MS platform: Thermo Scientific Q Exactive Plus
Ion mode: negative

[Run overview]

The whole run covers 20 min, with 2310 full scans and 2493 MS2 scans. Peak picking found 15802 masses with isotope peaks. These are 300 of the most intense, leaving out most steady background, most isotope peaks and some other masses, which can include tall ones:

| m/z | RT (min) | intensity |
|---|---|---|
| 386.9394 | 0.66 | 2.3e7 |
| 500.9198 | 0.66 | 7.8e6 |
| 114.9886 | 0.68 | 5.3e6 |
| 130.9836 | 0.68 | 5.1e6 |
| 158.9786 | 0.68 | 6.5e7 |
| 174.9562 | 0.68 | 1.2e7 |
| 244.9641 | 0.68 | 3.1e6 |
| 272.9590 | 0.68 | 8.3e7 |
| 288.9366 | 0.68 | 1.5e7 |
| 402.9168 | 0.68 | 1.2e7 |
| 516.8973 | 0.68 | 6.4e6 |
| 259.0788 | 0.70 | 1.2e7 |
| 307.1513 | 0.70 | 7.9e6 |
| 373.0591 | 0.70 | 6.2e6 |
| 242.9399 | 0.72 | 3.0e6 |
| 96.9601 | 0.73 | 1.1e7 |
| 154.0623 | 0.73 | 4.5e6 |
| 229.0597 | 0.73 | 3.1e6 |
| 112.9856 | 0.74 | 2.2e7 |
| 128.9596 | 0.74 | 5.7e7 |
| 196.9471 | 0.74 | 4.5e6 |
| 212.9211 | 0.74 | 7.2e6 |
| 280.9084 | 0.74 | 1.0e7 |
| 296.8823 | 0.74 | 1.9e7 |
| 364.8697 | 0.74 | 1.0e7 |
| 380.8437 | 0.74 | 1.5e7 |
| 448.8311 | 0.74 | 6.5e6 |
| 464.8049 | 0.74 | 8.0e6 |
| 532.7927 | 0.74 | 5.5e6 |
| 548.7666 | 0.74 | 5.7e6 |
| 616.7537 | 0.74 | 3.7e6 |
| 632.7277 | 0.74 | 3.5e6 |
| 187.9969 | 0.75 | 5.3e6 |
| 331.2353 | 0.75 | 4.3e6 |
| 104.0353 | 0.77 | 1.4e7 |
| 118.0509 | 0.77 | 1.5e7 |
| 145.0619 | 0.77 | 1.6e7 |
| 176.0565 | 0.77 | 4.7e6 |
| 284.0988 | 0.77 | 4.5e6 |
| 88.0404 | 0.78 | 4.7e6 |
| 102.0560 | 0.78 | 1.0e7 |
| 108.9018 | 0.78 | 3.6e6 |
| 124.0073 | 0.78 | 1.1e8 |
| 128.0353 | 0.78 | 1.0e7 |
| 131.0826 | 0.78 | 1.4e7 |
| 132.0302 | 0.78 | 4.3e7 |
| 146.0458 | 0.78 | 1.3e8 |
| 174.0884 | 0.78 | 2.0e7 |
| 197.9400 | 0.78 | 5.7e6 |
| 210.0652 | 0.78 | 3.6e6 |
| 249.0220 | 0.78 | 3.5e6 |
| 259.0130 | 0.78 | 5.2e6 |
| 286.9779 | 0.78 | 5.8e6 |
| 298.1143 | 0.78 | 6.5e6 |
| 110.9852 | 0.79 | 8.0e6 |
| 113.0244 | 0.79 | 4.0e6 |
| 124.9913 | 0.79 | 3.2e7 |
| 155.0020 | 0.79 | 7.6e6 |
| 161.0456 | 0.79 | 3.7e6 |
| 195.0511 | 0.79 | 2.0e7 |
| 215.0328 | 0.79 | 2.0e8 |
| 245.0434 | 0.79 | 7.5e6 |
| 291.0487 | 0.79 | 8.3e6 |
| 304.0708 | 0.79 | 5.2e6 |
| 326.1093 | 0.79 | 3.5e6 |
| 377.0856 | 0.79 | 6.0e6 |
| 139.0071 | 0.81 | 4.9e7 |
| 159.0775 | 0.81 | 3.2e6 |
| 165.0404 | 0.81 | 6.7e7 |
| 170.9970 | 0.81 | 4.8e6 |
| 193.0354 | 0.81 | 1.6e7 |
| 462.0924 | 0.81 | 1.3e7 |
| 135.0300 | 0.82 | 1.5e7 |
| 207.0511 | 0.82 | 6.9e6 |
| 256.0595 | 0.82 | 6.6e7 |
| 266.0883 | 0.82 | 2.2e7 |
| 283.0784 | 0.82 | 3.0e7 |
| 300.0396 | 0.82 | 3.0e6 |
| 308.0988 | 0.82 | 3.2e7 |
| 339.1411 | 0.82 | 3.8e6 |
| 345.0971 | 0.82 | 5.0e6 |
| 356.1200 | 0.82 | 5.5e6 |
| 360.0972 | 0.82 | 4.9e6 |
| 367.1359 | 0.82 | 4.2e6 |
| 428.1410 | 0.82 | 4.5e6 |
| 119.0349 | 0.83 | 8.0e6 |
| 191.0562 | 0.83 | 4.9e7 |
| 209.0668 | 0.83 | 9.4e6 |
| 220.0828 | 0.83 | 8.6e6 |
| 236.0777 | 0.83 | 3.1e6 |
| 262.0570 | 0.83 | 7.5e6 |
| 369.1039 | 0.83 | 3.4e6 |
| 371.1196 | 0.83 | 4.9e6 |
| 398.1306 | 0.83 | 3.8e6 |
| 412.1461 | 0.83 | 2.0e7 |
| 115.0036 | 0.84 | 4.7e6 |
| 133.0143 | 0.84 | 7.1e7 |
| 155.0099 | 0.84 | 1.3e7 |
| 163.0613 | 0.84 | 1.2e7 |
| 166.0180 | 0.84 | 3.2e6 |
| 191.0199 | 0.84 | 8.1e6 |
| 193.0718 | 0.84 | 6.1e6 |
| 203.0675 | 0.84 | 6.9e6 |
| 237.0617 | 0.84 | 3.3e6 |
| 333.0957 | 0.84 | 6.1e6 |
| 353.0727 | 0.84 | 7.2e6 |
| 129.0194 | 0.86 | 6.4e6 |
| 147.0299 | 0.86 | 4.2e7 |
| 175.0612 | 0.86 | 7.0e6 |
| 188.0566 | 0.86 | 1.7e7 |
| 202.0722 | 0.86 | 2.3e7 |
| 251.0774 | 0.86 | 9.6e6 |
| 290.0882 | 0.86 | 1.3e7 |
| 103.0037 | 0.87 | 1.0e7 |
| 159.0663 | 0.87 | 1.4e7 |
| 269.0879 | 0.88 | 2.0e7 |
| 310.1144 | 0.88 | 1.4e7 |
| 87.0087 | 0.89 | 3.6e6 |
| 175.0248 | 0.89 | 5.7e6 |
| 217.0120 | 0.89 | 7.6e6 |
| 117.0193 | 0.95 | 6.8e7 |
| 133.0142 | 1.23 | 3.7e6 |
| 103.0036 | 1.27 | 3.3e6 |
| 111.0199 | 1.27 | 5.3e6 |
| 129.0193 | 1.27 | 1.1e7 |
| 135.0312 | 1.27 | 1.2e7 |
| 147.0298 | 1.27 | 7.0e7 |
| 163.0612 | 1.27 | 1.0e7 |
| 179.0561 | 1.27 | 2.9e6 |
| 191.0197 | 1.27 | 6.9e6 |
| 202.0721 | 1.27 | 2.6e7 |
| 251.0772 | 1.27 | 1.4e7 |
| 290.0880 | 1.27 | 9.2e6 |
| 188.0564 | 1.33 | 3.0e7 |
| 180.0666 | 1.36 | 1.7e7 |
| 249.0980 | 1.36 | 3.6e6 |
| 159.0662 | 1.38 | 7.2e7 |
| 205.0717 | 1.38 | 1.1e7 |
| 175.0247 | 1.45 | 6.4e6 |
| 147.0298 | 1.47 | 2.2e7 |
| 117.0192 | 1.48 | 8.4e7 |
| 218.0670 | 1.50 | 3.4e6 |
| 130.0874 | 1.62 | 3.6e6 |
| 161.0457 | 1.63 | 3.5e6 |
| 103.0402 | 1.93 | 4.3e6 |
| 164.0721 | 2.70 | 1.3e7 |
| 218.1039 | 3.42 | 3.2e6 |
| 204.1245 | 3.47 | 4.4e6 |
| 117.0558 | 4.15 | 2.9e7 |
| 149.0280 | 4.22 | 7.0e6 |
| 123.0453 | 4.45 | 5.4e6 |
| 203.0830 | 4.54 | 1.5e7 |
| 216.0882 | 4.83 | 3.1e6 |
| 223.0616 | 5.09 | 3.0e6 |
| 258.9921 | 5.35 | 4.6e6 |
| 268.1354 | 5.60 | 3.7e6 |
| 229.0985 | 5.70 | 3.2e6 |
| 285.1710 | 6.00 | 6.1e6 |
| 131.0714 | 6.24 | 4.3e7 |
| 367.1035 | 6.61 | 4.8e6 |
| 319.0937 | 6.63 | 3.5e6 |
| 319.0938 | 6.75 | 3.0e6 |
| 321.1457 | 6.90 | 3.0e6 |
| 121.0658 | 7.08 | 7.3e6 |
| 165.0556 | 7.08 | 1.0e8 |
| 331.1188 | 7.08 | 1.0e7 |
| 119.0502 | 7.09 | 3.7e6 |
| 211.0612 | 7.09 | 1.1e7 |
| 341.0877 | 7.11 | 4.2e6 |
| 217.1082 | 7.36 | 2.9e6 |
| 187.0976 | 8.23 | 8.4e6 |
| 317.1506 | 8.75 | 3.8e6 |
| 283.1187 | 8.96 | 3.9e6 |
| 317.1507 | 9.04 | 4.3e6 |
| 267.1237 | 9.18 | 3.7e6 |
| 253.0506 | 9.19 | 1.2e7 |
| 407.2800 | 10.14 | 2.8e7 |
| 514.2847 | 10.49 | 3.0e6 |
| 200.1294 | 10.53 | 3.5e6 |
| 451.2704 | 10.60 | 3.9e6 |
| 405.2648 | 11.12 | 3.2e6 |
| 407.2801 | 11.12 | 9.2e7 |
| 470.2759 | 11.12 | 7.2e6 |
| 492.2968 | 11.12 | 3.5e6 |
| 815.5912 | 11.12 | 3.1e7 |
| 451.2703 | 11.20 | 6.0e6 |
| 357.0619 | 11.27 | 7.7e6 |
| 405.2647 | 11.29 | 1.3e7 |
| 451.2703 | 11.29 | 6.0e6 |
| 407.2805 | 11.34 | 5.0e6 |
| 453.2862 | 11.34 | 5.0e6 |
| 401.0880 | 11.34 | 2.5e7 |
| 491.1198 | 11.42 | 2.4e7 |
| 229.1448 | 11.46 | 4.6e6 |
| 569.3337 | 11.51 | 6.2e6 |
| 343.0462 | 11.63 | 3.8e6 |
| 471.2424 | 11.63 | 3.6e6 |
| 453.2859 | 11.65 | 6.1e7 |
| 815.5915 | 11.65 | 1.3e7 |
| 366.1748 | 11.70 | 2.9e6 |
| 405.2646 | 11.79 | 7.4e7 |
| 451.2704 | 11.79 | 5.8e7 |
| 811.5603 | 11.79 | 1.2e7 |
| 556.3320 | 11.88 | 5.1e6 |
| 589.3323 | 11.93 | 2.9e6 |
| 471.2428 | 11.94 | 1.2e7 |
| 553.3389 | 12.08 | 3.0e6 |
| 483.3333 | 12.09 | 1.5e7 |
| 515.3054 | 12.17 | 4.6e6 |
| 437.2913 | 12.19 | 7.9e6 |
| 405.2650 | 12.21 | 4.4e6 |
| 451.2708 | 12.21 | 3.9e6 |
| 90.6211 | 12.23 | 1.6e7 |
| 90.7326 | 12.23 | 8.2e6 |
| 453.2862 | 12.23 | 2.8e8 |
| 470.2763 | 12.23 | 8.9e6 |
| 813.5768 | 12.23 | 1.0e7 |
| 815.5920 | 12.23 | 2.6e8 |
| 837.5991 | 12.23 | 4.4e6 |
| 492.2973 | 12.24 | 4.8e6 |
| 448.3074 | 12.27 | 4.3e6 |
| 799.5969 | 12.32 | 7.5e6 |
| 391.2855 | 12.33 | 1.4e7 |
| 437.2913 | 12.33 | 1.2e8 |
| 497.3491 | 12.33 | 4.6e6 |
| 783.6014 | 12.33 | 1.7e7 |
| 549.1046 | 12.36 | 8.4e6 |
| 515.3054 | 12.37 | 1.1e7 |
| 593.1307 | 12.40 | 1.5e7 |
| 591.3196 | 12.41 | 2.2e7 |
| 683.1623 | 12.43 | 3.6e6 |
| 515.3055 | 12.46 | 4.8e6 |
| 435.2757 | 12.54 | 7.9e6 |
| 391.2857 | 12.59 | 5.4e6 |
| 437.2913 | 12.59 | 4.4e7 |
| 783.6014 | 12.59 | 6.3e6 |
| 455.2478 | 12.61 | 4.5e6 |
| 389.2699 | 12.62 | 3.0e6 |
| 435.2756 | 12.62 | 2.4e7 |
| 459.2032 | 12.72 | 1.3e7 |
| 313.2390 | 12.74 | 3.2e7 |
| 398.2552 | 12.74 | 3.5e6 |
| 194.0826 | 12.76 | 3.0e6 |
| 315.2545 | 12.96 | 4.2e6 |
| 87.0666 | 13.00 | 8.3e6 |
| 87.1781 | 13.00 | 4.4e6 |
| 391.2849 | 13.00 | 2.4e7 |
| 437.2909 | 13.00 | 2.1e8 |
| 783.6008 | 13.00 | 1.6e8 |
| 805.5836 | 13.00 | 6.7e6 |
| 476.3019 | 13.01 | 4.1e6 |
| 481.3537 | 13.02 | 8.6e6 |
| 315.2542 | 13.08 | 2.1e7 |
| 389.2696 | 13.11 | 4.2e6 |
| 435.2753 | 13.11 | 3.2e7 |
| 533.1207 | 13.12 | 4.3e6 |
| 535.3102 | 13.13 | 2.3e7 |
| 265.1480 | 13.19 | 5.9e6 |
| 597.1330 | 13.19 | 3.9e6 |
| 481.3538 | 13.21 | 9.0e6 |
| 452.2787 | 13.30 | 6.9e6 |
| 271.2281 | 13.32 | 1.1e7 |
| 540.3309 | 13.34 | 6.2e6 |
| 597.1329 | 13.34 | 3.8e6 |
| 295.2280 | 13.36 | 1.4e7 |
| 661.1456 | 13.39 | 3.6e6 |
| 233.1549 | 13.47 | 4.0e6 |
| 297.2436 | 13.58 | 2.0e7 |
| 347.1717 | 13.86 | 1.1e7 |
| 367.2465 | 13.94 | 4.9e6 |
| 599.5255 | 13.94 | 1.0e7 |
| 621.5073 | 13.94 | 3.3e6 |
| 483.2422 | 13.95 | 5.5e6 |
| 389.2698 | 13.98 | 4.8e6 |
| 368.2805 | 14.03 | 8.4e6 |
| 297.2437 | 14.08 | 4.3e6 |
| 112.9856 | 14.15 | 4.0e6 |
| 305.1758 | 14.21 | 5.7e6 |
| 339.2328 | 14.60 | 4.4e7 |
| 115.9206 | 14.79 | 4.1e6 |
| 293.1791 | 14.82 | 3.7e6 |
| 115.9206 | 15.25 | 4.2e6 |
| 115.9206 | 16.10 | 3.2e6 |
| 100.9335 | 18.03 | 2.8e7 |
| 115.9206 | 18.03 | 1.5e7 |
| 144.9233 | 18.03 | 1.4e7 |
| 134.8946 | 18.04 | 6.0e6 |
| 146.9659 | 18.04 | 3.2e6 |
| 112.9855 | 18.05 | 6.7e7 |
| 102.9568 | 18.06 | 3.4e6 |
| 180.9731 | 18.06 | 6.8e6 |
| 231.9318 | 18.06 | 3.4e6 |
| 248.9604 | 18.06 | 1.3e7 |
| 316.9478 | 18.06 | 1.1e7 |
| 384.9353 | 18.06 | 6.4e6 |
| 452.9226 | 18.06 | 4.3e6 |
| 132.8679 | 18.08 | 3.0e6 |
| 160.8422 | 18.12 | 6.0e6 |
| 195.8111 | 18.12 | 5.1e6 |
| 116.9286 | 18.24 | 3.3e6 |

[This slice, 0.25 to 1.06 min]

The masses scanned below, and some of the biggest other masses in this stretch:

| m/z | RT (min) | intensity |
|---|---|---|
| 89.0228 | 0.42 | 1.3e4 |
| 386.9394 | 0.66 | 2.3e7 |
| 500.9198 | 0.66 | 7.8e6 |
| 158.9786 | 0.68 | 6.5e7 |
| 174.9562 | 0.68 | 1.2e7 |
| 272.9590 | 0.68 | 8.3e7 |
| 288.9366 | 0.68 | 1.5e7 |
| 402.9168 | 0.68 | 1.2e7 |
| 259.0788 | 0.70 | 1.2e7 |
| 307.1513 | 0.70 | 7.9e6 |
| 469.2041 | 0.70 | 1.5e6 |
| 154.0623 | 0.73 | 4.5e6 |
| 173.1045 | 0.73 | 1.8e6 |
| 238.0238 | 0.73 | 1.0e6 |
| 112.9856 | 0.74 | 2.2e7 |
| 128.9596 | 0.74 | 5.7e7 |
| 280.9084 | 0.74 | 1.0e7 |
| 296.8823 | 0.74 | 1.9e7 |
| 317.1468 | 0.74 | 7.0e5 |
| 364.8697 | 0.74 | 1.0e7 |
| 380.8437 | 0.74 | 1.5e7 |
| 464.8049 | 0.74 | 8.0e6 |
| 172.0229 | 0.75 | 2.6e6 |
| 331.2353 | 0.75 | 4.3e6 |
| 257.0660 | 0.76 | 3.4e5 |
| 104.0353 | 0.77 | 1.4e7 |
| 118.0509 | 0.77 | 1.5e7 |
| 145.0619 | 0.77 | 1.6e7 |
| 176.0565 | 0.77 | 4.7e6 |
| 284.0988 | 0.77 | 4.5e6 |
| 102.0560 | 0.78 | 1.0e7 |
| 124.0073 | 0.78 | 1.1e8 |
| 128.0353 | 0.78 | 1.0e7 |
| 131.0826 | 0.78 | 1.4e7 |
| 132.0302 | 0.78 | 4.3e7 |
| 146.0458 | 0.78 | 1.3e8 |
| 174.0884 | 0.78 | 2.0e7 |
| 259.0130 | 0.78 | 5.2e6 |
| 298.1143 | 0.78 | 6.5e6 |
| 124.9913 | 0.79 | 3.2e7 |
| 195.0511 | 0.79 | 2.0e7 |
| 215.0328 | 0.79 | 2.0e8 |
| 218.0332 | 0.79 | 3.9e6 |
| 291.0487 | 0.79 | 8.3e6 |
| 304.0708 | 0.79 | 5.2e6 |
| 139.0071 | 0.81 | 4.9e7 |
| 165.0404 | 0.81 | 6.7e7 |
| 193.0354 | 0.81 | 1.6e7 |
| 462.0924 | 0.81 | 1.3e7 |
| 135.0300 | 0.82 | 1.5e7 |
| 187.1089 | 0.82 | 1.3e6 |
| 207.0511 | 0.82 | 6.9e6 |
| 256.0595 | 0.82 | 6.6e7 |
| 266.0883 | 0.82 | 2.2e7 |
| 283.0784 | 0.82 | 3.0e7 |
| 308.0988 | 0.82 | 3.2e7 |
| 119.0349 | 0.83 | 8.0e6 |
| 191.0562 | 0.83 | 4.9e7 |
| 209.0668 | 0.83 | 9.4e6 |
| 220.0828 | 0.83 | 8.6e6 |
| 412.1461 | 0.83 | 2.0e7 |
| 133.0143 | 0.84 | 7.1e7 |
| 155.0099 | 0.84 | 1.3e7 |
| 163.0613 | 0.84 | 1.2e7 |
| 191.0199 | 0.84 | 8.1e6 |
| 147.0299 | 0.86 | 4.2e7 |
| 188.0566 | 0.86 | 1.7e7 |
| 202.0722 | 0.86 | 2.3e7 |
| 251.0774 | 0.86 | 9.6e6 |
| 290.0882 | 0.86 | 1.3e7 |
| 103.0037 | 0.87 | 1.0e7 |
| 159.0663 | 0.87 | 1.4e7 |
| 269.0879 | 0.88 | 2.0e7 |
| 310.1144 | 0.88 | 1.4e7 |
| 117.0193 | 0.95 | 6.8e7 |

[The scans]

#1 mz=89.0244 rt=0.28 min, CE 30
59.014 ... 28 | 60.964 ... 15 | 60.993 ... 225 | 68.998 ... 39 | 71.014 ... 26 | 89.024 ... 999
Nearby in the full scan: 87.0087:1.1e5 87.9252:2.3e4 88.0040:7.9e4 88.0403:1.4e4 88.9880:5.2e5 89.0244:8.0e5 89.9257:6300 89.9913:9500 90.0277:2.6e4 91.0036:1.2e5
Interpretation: C3H5O3-; most likely C3H6O3 as [M-H]-. No structure assigned. (p = 0.93).
Fragment ions: 89.024: C3H5O3- precursor | 71.014: C3H3O2- | 60.993: CHO3- | 59.014: C2H3O2-
Candidates for C3H6O3 [M-H]-, with the chance of each: 0.36 Lactic acid, CC(O)C(=O)O | 0.11 2-hydroperoxypropanal, CC(C=O)OO | 0.07 Methoxyacetic acid, COCC(=O)O | 0.07 3-hydroxypropionic acid, O=C(O)CCO | 0.05 Glyceraldehyde, O=CC(O)CO | 0.34 not listed

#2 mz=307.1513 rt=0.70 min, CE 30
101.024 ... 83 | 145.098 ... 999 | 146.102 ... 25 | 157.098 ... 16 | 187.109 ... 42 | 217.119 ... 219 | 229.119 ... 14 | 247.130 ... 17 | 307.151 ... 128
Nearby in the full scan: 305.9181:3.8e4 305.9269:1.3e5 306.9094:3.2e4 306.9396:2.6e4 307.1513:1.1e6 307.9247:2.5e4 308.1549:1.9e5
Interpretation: Ion formula C12H23N2O7-; adduct and structure open. (p = 1.00).
Fragment ions: 307.151: C12H23N2O7- precursor | 217.119: C9H17N2O4- | 187.109: C8H15N2O3- | 145.098: C6H13N2O2- | 101.024: C4H5O3-

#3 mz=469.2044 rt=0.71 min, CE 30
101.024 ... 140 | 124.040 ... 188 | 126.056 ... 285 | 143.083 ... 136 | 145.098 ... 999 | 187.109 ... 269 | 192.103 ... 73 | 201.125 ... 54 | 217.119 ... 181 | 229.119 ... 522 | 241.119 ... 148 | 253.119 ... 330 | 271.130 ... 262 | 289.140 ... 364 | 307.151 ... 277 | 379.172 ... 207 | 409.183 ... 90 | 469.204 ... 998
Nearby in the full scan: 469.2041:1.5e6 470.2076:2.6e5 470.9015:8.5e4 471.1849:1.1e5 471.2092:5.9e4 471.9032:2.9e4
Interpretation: C18H33N2O12-; most likely C18H34N2O12 as [M-H]-. No structure assigned. (p = 0.95).
Fragment ions: 469.204: C18H33N2O12- precursor | 409.183: C16H29N2O10- | 379.172: C15H27N2O9- | 307.151: C12H23N2O7- | 289.140: C12H21N2O6- | 271.130: C12H19N2O5- | 253.119: C12H17N2O4- | 241.119: C11H17N2O4- | 229.119: C10H17N2O4- | 217.119: C9H17N2O4- | 201.125: C9H17N2O3- | 192.103: C11H14NO2- | 187.109: C8H15N2O3- | 145.098: C6H13N2O2- | 143.083: C6H11N2O2- | 126.056: C6H8NO2- | 124.040: C6H6NO2- | 101.024: C4H5O3-
Candidates for C18H34N2O12 [M-H]-, with the chance of each: 0.21 NC(CCCCNCC(=O)C(O)C(OC1OC(CO)C(O)C(O)C1O)C(O)CO)C(=O)O | 0.10 NC(CCCCNCC1(O)OCC(O)C(OC2OC(CO)C(O)C(O)C2O)C1O)C(=O)O | 0.69 not listed

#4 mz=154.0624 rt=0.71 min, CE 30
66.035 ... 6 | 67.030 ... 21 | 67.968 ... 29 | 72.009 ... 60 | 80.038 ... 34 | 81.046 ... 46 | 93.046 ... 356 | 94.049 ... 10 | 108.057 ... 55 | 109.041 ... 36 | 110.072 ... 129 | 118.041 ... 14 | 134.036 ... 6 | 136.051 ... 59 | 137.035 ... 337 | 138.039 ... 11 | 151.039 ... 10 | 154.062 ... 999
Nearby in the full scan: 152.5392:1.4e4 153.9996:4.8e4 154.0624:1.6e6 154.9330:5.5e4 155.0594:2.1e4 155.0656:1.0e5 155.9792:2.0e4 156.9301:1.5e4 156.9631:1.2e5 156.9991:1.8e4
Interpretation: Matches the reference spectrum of histidine. Formula C6H9N3O2, ion [M-H]-, structure NC(Cc1c[nH]cn1)C(=O)O.
Fragment ions: 154.062: C6H8N3O2- precursor | 137.035: C6H5N2O2- | 136.051: C6H6N3O- | 118.041: C6H4N3- | 110.072: C5H8N3- | 109.041: C5H5N2O- | 108.057: C5H6N3- | 93.046: C5H5N2- | 81.046: C4H5N2- (*Cc1c[nH]cn1) | 72.009: C2H2NO2- | 67.030: C3H3N2-

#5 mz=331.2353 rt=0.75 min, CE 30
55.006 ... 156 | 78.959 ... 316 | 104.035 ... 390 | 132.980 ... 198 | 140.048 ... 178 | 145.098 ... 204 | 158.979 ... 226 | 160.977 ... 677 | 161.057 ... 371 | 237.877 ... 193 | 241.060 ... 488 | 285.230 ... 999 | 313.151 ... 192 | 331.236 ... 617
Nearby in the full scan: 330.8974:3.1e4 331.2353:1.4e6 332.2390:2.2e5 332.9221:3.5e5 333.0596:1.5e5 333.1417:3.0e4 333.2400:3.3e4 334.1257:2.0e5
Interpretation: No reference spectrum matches. Formula: undetermined. Losses from the precursor: CH2O2 to 285.230.

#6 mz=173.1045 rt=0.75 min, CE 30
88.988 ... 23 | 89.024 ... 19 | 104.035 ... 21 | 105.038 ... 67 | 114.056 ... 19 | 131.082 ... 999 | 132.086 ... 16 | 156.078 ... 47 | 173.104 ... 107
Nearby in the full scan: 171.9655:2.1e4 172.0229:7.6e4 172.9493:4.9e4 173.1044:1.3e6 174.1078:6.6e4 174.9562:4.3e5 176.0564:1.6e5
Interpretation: Ion formula C6H13N4O2-; adduct and structure open. (p = 1.00). Class: Carboxylic acids and derivatives.
Fragment ions: 173.104: C6H13N4O2- precursor | 156.078: C6H10N3O2- | 131.082: C5H11N2O2-

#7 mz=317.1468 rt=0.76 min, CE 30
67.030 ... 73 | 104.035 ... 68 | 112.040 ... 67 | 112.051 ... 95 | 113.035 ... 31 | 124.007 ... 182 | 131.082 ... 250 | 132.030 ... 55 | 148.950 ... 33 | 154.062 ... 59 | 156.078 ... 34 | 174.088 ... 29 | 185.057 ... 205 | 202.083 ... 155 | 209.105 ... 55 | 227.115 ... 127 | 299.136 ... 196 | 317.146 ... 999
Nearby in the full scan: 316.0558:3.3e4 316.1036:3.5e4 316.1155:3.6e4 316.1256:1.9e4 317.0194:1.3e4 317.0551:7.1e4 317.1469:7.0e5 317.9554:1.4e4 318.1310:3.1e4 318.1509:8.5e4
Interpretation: C12H21N4O6-; most likely C12H22N4O6 as [M-H]-. No structure assigned. (p = 0.92).
Fragment ions: 317.146: C12H21N4O6- precursor | 299.136: C12H19N4O5- | 227.115: C9H15N4O3- | 209.105: C9H13N4O2- | 202.083: C7H12N3O4- | 185.057: C7H9N2O4- | 174.088: C6H12N3O3- | 156.078: C6H10N3O2- | 154.062: C6H8N3O2- | 132.030: C4H6NO4- | 131.082: C5H11N2O2- | 113.035: C4H5N2O2- | 112.051: C4H6N3O- | 112.040: C5H6NO2- | 104.035: C3H6NO3- | 67.030: C3H3N2-
Candidates for C12H22N4O6 [M-H]-, with the chance of each: 0.08 Imidazolone A, NC(CCCN=C1NC(=O)C(CC(O)C(O)CO)N1)C(=O)O | 0.03 NCCCC(NC(=O)CNC(=O)C(N)CCC(=O)O)C(=O)O (in silico) | 0.89 not listed

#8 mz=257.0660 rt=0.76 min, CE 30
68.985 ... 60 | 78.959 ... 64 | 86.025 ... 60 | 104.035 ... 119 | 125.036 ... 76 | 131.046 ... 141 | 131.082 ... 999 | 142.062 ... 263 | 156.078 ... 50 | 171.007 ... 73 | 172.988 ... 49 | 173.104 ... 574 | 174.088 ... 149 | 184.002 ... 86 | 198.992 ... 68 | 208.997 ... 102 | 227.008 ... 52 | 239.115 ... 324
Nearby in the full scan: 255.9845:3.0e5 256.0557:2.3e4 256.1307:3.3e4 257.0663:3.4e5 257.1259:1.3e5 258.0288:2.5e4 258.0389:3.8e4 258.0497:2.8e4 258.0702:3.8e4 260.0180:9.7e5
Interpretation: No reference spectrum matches. Formula: undetermined.

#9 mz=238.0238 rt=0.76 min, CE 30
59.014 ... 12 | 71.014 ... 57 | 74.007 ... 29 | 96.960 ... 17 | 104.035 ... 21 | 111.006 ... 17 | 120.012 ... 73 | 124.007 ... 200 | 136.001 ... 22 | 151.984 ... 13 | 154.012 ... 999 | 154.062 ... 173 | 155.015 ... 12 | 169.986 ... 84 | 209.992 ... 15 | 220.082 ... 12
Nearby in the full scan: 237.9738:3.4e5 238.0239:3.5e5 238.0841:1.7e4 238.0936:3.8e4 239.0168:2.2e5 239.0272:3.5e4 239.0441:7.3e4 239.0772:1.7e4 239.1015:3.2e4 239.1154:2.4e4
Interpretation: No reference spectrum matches. Formula: undetermined. The spectrum may be mixed.

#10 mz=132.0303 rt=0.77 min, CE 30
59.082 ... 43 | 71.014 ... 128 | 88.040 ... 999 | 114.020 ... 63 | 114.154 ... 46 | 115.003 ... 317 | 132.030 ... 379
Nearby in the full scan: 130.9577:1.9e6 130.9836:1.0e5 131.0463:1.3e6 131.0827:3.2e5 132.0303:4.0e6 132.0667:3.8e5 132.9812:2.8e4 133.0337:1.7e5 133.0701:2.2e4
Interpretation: Ion formula C4H6NO4-; adduct and structure open. (p = 1.00).
Fragment ions: 132.030: C4H6NO4- precursor | 115.003: C4H3O4- | 114.020: C4H4NO3- | 88.040: C3H6NO2- | 71.014: C3H3O2-

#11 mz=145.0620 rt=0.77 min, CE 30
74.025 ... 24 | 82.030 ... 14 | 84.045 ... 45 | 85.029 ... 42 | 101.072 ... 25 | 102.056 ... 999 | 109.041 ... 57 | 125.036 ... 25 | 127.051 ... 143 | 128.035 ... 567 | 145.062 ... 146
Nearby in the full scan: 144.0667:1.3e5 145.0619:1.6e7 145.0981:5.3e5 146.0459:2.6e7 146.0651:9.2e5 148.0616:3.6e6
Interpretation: [M-H]- of C5H10N2O3: Glutamine, NC(=O)CCC(N)C(=O)O. (p = 0.90).
Fragment ions: 145.062: C5H9N2O3- precursor | 128.035: C5H6NO3- | 127.051: C5H7N2O2- | 109.041: C5H5N2O- | 102.056: C4H8NO2- | 85.029: C4H5O2- | 84.045: C4H6NO-
Candidates for C5H10N2O3 [M-H]-, with the chance of each: 0.90 Glutamine, NC(=O)CCC(N)C(=O)O | 0.10 not listed

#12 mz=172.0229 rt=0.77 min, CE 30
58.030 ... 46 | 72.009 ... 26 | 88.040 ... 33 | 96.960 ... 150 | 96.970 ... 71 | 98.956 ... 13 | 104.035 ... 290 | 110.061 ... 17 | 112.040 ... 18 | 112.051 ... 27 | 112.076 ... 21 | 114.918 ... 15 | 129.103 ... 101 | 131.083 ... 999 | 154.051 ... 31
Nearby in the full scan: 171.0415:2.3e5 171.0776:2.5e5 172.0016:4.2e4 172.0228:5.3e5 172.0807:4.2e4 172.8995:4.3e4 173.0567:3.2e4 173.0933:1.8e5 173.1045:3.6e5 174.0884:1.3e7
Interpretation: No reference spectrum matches. Formula: undetermined.

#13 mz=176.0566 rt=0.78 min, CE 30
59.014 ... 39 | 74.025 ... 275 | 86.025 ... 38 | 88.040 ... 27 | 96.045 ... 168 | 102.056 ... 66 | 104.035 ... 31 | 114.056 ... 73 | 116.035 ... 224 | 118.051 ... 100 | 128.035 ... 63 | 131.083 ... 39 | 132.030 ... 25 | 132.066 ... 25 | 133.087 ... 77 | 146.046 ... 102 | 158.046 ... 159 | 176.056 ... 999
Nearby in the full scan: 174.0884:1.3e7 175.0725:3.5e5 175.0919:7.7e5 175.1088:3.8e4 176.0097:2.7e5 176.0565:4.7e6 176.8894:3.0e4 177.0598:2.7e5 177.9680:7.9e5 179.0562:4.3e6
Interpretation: Ion formula C6H10NO5-; adduct and structure open. (p = 0.97).
Fragment ions: 176.056: C6H10NO5- precursor | 158.046: C6H8NO4- | 146.046: C5H8NO4- | 132.066: C5H10NO3- | 132.030: C4H6NO4- | 128.035: C5H6NO3- | 118.051: C4H8NO3- | 116.035: C4H6NO3- | 114.056: C5H8NO2- | 104.035: C3H6NO3- | 102.056: C4H8NO2- | 96.045: C5H6NO- | 88.040: C3H6NO2- | 86.025: C3H4NO2- | 74.025: C2H4NO2- | 59.014: C2H3O2-

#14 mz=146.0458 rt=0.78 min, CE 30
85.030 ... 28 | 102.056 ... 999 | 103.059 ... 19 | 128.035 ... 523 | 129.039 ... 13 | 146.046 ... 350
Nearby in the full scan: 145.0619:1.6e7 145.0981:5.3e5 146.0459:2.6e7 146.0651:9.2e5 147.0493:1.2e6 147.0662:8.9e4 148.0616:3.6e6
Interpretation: Ion formula C5H8NO4-; adduct and structure open. Possibly formed in the source. (p = 1.00).
Fragment ions: 146.046: C5H8NO4- precursor | 128.035: C5H6NO3- | 102.056: C4H8NO2-

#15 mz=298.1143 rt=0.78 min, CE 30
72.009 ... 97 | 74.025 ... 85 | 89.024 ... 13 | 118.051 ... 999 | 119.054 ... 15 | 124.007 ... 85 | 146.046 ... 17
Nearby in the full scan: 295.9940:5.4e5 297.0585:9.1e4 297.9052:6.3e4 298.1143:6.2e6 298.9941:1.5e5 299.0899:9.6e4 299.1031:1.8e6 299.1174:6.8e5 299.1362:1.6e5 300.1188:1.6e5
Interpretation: Ion formula C10H20NO9-; adduct and structure open. (p = 0.99).
Fragment ions: 118.051: C4H8NO3- | 74.025: C2H4NO2- | 72.009: C2H2NO2-

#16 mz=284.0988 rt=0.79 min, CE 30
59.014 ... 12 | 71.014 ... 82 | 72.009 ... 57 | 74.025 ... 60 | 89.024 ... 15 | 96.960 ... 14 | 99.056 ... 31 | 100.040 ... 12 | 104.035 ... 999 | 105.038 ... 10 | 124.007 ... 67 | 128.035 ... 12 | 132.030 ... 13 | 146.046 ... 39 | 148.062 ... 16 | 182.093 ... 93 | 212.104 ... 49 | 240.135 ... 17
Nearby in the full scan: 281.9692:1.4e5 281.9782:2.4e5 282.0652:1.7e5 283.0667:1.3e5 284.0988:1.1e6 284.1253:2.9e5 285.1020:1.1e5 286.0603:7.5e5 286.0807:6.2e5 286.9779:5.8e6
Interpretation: C9H18NO9-; most likely C9H19NO9 as [M-H]-. No structure assigned. (p = 0.77).
Fragment ions: 104.035: C3H6NO3- | 74.025: C2H4NO2- | 72.009: C2H2NO2- | 71.014: C3H3O2-
Candidates for C9H19NO9 [M-H]-, with the chance of each: 0.15 O=C(O)C(CO)NC(O)C(O)C(O)C(O)C(O)CO (in silico) | 0.85 not listed

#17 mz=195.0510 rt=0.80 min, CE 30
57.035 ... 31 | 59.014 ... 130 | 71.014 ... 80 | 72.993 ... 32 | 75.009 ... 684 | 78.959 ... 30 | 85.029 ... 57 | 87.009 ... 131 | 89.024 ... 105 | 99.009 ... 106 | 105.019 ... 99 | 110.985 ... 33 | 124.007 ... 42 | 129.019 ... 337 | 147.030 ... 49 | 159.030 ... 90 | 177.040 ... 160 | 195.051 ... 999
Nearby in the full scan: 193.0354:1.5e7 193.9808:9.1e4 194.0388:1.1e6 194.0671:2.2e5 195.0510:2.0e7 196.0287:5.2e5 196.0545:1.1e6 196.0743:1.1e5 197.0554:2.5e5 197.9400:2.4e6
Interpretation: Level 3: C6H12O7 | [M-H]- | Gluconic acid or isomer | O=C(O)C(O)C(O)C(O)C(O)CO Regioisomers cannot be ruled out by MS2.
Fragment ions: 195.051: C6H11O7- precursor | 177.040: C6H9O6- | 159.030: C6H7O5- | 129.019: C5H5O4- | 99.009: C4H3O3- | 89.024: C3H5O3- | 87.009: C3H3O3- | 85.029: C4H5O2- | 75.009: C2H3O3- | 72.993: C2HO3- | 71.014: C3H3O2- | 59.014: C2H3O2- | 57.035: C3H5O-

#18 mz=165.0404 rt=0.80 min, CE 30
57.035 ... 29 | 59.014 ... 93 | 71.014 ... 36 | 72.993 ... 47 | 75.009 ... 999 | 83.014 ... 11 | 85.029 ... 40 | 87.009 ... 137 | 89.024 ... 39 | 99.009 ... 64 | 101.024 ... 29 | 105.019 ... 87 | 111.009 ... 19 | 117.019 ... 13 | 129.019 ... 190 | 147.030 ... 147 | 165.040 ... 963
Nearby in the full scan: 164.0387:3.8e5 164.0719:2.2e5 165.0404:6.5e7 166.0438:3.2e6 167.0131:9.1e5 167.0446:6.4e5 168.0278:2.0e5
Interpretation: Ion formula C5H9O6-; adduct and structure open. (p = 1.00).
Fragment ions: 165.040: C5H9O6- precursor | 147.030: C5H7O5- | 129.019: C5H5O4- | 105.019: C3H5O4- | 99.009: C4H3O3- | 87.009: C3H3O3- | 75.009: C2H3O3- | 72.993: C2HO3- | 59.014: C2H3O2-

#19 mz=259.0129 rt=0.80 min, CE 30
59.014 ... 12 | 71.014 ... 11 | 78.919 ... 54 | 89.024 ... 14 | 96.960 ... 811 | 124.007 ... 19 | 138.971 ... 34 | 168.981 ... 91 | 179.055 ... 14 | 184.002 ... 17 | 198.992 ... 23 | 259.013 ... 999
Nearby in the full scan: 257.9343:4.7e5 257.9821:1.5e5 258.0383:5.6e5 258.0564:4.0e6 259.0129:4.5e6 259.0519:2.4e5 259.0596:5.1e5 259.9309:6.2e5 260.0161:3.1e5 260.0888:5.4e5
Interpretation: Ion formula C6H11O9S-; adduct and structure open. (p = 0.99).
Fragment ions: 259.013: C6H11O9S- precursor | 168.981: C3H5O6S- | 138.971: C2H3O5S- | 96.960: HO4S-

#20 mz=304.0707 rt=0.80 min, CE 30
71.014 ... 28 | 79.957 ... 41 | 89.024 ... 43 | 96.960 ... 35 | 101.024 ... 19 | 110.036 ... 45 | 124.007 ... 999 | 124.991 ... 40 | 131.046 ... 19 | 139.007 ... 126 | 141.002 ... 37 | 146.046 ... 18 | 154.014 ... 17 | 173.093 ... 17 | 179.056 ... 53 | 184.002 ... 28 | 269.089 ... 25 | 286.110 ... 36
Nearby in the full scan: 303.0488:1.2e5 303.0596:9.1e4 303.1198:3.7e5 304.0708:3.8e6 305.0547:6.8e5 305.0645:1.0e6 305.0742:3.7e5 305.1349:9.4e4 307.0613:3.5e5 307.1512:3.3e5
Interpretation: Best ion formula, uncertain: C8H18NO9S-. Another ion of the same compound would help confirm this. (p = 0.67).
Fragment ions: 179.056: C6H11O6- | 139.007: C3H7O4S- | 124.991: C2H5O4S- | 124.007: C2H6NO3S- | 89.024: C3H5O3-

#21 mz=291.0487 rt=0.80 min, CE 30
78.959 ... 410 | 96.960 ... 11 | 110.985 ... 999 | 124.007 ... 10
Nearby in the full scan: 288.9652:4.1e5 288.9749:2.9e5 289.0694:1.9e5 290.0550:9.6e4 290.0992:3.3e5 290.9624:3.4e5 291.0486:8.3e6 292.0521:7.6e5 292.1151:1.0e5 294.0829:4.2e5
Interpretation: Ion formula C7H16O10P-; adduct and structure open. (p = 0.99).
Fragment ions: 110.985: CH4O4P- | 78.959: O3P-

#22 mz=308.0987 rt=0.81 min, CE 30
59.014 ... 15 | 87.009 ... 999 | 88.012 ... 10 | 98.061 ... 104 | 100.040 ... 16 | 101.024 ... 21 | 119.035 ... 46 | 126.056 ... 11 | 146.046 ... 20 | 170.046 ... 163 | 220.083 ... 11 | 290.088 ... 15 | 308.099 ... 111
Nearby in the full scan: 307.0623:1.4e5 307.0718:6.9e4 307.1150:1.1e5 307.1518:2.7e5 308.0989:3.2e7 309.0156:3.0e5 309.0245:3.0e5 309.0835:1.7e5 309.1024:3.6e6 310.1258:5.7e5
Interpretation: Level 2: N-acetylneuraminate | C11H19NO9 | [M-H]- | CC(=O)NC1C(O)CC(O)(C(=O)O)OC1C(O)C(O)CO The spectrum does not separate it from Aceneuramic acid (CC(=O)NC(C(O)CC(=O)C(=O)O)C(O)C(O)C(O)CO).
Fragment ions: 308.099: C11H18NO9- precursor | 170.046: C7H8NO4- | 126.056: C6H8NO2- | 119.035: C4H7O4- | 101.024: C4H5O3- | 100.040: C4H6NO2- | 98.061: C5H8NO- | 87.009: C3H3O3- | 59.014: C2H3O2-

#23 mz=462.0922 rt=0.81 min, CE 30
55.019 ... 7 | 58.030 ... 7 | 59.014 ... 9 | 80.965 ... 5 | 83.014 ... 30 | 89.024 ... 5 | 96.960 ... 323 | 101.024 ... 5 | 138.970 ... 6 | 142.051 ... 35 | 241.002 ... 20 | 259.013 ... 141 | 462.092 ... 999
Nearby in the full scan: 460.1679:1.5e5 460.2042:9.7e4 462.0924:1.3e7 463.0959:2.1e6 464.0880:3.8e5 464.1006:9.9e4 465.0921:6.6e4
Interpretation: Tentatively beta-Galp3S-(1->3-)-GalpNAc, CC(=O)NC1C(O)OC(CO)C(O)C1OC1OC(CO)C(O)C(OS(=O)(=O)O)C1O or a related isomer (C14H25NO14S, [M-H]-). (p = 0.51).
Fragment ions: 462.092: C14H24NO14S- precursor | 259.013: C6H11O9S- | 241.002: C6H9O8S- | 142.051: C6H8NO3- | 96.960: HO4S- | 83.014: C4H3O2-
Candidates for C14H25NO14S [M-H]-, with the chance of each: 0.37 beta-Galp3S-(1->3-)-GalpNAc, CC(=O)NC1C(O)OC(CO)C(O)C1OC1OC(CO)C(O)C(OS(=O)(=O)O)C1O | 0.04 CC(=O)NC1C(OC2C(O)C(O)OC(CO)C2O)OC(CO)C(O)C1OS(=O)(=O)O | 0.59 not listed

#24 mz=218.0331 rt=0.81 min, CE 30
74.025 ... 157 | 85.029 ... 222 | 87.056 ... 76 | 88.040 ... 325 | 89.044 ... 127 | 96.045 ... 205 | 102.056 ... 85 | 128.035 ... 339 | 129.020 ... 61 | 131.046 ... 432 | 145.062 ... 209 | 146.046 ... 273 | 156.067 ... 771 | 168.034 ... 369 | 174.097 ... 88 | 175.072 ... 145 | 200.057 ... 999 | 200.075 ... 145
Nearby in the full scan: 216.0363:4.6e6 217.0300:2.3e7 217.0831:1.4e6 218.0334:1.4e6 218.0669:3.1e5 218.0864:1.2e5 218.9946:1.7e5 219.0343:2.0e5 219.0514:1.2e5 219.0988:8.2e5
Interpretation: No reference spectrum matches. Formula: undetermined.

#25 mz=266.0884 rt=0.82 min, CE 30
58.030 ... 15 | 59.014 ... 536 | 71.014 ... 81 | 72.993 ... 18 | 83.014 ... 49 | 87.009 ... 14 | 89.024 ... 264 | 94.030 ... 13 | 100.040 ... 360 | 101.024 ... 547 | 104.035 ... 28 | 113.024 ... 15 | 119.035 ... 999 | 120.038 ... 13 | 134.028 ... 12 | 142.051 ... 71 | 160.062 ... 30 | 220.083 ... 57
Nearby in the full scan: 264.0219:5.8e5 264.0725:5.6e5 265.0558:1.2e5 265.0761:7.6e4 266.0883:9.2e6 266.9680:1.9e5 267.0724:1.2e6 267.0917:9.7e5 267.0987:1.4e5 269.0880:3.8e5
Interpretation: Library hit: N-acetylglucosamine; C8H15NO6; [M+HCOO]-; CC(O)=NC1C(O)OC(CO)C(O)C1O. Alternative with the same formula: N-Acetyl-D-Mannosamine (CC(O)=NC(C=O)C(O)C(O)C(O)CO).
Fragment ions: 220.083: C8H14NO6- | 160.062: C6H10NO4- | 142.051: C6H8NO3- | 119.035: C4H7O4- | 101.024: C4H5O3- | 100.040: C4H6NO2- | 89.024: C3H5O3- | 83.014: C4H3O2- | 71.014: C3H3O2- | 59.014: C2H3O2-

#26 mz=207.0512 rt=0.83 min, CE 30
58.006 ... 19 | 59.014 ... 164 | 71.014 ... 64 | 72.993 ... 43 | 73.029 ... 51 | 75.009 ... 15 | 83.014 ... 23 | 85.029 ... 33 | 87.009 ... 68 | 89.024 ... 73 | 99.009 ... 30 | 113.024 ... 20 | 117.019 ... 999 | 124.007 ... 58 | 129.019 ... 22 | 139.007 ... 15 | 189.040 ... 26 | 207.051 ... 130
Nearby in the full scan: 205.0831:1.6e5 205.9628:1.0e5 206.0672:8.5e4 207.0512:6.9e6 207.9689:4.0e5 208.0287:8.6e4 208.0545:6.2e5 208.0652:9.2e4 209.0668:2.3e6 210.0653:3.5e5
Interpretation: Ion formula C7H11O7-; adduct and structure open. (p = 1.00).
Fragment ions: 207.051: C7H11O7- precursor | 117.019: C4H5O4- | 89.024: C3H5O3- | 87.009: C3H3O3- | 73.029: C3H5O2- | 72.993: C2HO3- | 71.014: C3H3O2- | 59.014: C2H3O2-

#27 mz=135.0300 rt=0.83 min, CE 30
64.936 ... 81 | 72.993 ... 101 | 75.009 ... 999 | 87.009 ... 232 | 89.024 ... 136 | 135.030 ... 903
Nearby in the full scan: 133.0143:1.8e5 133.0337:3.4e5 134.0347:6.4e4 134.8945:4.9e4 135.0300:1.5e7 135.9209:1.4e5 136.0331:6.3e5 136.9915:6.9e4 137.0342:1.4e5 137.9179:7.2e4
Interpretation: Ion formula C4H7O5-; adduct and structure open. (p = 1.00).
Fragment ions: 135.030: C4H7O5- precursor | 89.024: C3H5O3- | 87.009: C3H3O3- | 75.009: C2H3O3- | 72.993: C2HO3-

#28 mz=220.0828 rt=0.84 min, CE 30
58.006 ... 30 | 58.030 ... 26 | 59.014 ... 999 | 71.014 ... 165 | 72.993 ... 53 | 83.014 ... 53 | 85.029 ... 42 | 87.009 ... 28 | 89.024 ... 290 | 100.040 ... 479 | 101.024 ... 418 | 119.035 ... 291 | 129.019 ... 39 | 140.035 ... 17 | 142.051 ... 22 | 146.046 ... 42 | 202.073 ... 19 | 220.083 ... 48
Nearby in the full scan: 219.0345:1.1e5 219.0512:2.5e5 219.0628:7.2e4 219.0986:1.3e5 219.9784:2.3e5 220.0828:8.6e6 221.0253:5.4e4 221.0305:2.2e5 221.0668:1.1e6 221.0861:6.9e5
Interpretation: Comes out with scan 25, and the two masses fit one molecule, C8H15NO6, as [M+HCOO]- there and [M-H]- here. Neutral formula C8H15NO6 ([M-H]-); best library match N-acetylglucosamine, SMILES CC(O)=NC1C(O)OC(CO)C(O)C1O. The isomer N-Acetyl-D-Mannosamine (CC(O)=NC(C=O)C(O)C(O)C(O)CO) fits about as well.
Fragment ions: 220.083: C8H14NO6- precursor | 142.051: C6H8NO3- | 119.035: C4H7O4- | 101.024: C4H5O3- | 100.040: C4H6NO2- | 89.024: C3H5O3- | 83.014: C4H3O2- | 72.993: C2HO3- | 71.014: C3H3O2- | 59.014: C2H3O2- | 58.030: C2H4NO-

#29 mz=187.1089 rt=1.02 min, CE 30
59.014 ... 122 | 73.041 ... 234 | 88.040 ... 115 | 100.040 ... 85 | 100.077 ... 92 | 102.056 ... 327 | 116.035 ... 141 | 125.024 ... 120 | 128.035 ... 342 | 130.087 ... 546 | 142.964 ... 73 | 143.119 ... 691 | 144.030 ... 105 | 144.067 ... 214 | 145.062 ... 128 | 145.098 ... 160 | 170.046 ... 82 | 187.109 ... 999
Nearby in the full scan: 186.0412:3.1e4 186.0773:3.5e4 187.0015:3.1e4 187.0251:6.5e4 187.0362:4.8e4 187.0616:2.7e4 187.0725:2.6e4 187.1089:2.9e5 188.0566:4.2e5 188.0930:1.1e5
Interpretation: C8H15N2O3-; most likely C8H16N2O3 as [M-H]-. No structure assigned. (p = 0.99).
Fragment ions: 187.109: C8H15N2O3- precursor | 145.098: C6H13N2O2- | 145.062: C5H9N2O3- | 144.067: C6H10NO3- | 143.119: C7H15N2O- | 130.087: C6H12NO2- | 128.035: C5H6NO3- | 116.035: C4H6NO3- | 102.056: C4H8NO2- | 100.077: C5H10NO- | 100.040: C4H6NO2- | 88.040: C3H6NO2- | 73.041: C2H5N2O- | 59.014: C2H3O2-

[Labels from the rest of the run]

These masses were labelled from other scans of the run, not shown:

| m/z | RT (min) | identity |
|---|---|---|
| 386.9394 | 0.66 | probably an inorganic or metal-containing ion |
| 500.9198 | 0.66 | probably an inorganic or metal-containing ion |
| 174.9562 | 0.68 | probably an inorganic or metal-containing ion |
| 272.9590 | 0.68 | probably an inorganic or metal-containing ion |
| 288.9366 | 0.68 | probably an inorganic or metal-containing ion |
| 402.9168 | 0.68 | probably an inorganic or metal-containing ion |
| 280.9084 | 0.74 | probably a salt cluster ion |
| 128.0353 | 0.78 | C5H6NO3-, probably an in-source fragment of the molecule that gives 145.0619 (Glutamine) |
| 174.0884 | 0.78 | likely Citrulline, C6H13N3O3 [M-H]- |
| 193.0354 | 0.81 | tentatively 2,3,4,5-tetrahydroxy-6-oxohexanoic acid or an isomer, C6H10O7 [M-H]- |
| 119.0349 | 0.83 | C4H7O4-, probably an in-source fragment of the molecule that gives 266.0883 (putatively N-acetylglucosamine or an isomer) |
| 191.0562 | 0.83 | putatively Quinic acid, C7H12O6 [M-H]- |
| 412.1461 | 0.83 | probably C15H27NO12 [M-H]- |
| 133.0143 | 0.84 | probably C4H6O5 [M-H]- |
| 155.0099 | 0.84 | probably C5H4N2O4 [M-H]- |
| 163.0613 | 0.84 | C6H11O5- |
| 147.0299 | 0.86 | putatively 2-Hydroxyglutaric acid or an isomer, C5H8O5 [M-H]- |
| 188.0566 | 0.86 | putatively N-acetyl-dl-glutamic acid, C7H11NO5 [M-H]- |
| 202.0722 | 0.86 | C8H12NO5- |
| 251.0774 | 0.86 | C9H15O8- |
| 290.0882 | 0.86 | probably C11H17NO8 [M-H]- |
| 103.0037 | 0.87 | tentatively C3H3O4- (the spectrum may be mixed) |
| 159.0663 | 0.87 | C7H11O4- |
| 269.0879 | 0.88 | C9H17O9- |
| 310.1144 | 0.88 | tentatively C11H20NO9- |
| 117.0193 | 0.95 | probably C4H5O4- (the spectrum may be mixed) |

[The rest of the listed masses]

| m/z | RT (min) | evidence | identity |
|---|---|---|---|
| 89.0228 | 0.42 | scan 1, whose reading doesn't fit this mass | unassigned |
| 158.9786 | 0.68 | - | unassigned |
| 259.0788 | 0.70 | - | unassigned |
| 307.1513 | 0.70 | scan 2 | C12H23N2O7- |
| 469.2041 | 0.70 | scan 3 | probably C18H34N2O12 [M-H]- |
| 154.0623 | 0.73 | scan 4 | putatively histidine, C6H9N3O2 [M-H]- |
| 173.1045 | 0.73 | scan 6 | C6H13N4O2- |
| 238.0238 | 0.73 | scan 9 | unassigned |
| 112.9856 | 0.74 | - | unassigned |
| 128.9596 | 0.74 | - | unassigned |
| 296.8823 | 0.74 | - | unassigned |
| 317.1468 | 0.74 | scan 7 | probably C12H22N4O6 [M-H]- |
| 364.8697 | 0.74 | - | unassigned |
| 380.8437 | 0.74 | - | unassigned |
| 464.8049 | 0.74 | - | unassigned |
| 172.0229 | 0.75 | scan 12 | unassigned |
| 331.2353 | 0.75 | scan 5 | unassigned |
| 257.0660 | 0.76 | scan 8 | unassigned |
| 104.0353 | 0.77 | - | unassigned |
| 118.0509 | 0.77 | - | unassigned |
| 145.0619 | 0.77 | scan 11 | Glutamine, C5H10N2O3 [M-H]- |
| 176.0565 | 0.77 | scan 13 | C6H10NO5- |
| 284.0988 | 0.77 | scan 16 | probably C9H19NO9 [M-H]- |
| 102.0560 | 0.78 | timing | probably an in-source fragment of the molecule that gives 145.0619 (Glutamine) |
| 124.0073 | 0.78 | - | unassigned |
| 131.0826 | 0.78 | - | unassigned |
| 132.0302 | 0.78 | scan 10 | C4H6NO4- |
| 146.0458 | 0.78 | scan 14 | C5H8NO4- |
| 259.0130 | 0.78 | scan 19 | C6H11O9S- |
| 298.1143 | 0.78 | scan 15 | C10H20NO9- |
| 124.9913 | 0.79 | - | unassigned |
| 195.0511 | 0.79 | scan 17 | tentatively Gluconic acid or an isomer, C6H12O7 [M-H]- |
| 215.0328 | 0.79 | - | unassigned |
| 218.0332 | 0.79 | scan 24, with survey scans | probably an isotope peak of 215.0328 |
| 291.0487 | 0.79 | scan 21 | C7H16O10P- |
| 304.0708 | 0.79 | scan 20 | tentatively C8H18NO9S- |
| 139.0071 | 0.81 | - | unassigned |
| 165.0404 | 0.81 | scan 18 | C5H9O6- |
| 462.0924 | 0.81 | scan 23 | tentatively beta-Galp3S-(1->3-)-GalpNAc or an isomer, C14H25NO14S [M-H]- |
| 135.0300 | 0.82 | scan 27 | C4H7O5- |
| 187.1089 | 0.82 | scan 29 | probably C8H16N2O3 [M-H]- |
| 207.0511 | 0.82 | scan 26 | C7H11O7- |
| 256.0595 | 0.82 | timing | probably [M+Cl]- of the molecule that gives 266.0883 (putatively N-acetylglucosamine or an isomer) |
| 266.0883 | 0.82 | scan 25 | putatively N-acetylglucosamine or an isomer, C8H15NO6 [M+HCOO]- |
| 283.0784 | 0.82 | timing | probably [M+NO3]- of the molecule that gives 266.0883 (putatively N-acetylglucosamine or an isomer) |
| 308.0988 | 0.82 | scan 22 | putatively N-acetylneuraminate or an isomer, C11H19NO9 [M-H]- |
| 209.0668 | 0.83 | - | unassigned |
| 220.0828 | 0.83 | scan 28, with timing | probably [M-H]- of the molecule that gives 266.0883 (putatively N-acetylglucosamine or an isomer) |
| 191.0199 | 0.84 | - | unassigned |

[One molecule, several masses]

- At 0.77 min, 3 masses probably come from one molecule, Glutamine (C5H10N2O3): 145.0619 [M-H]-, 102.0560 fragment and 128.0353 fragment.
- At 0.82 min, 5 masses probably come from one molecule, putatively N-acetylglucosamine or an isomer (C8H15NO6): 266.0883 [M+HCOO]-, 220.0828 [M-H]-, 256.0595 [M+Cl]-, 283.0784 [M+NO3]- and 119.0349 fragment.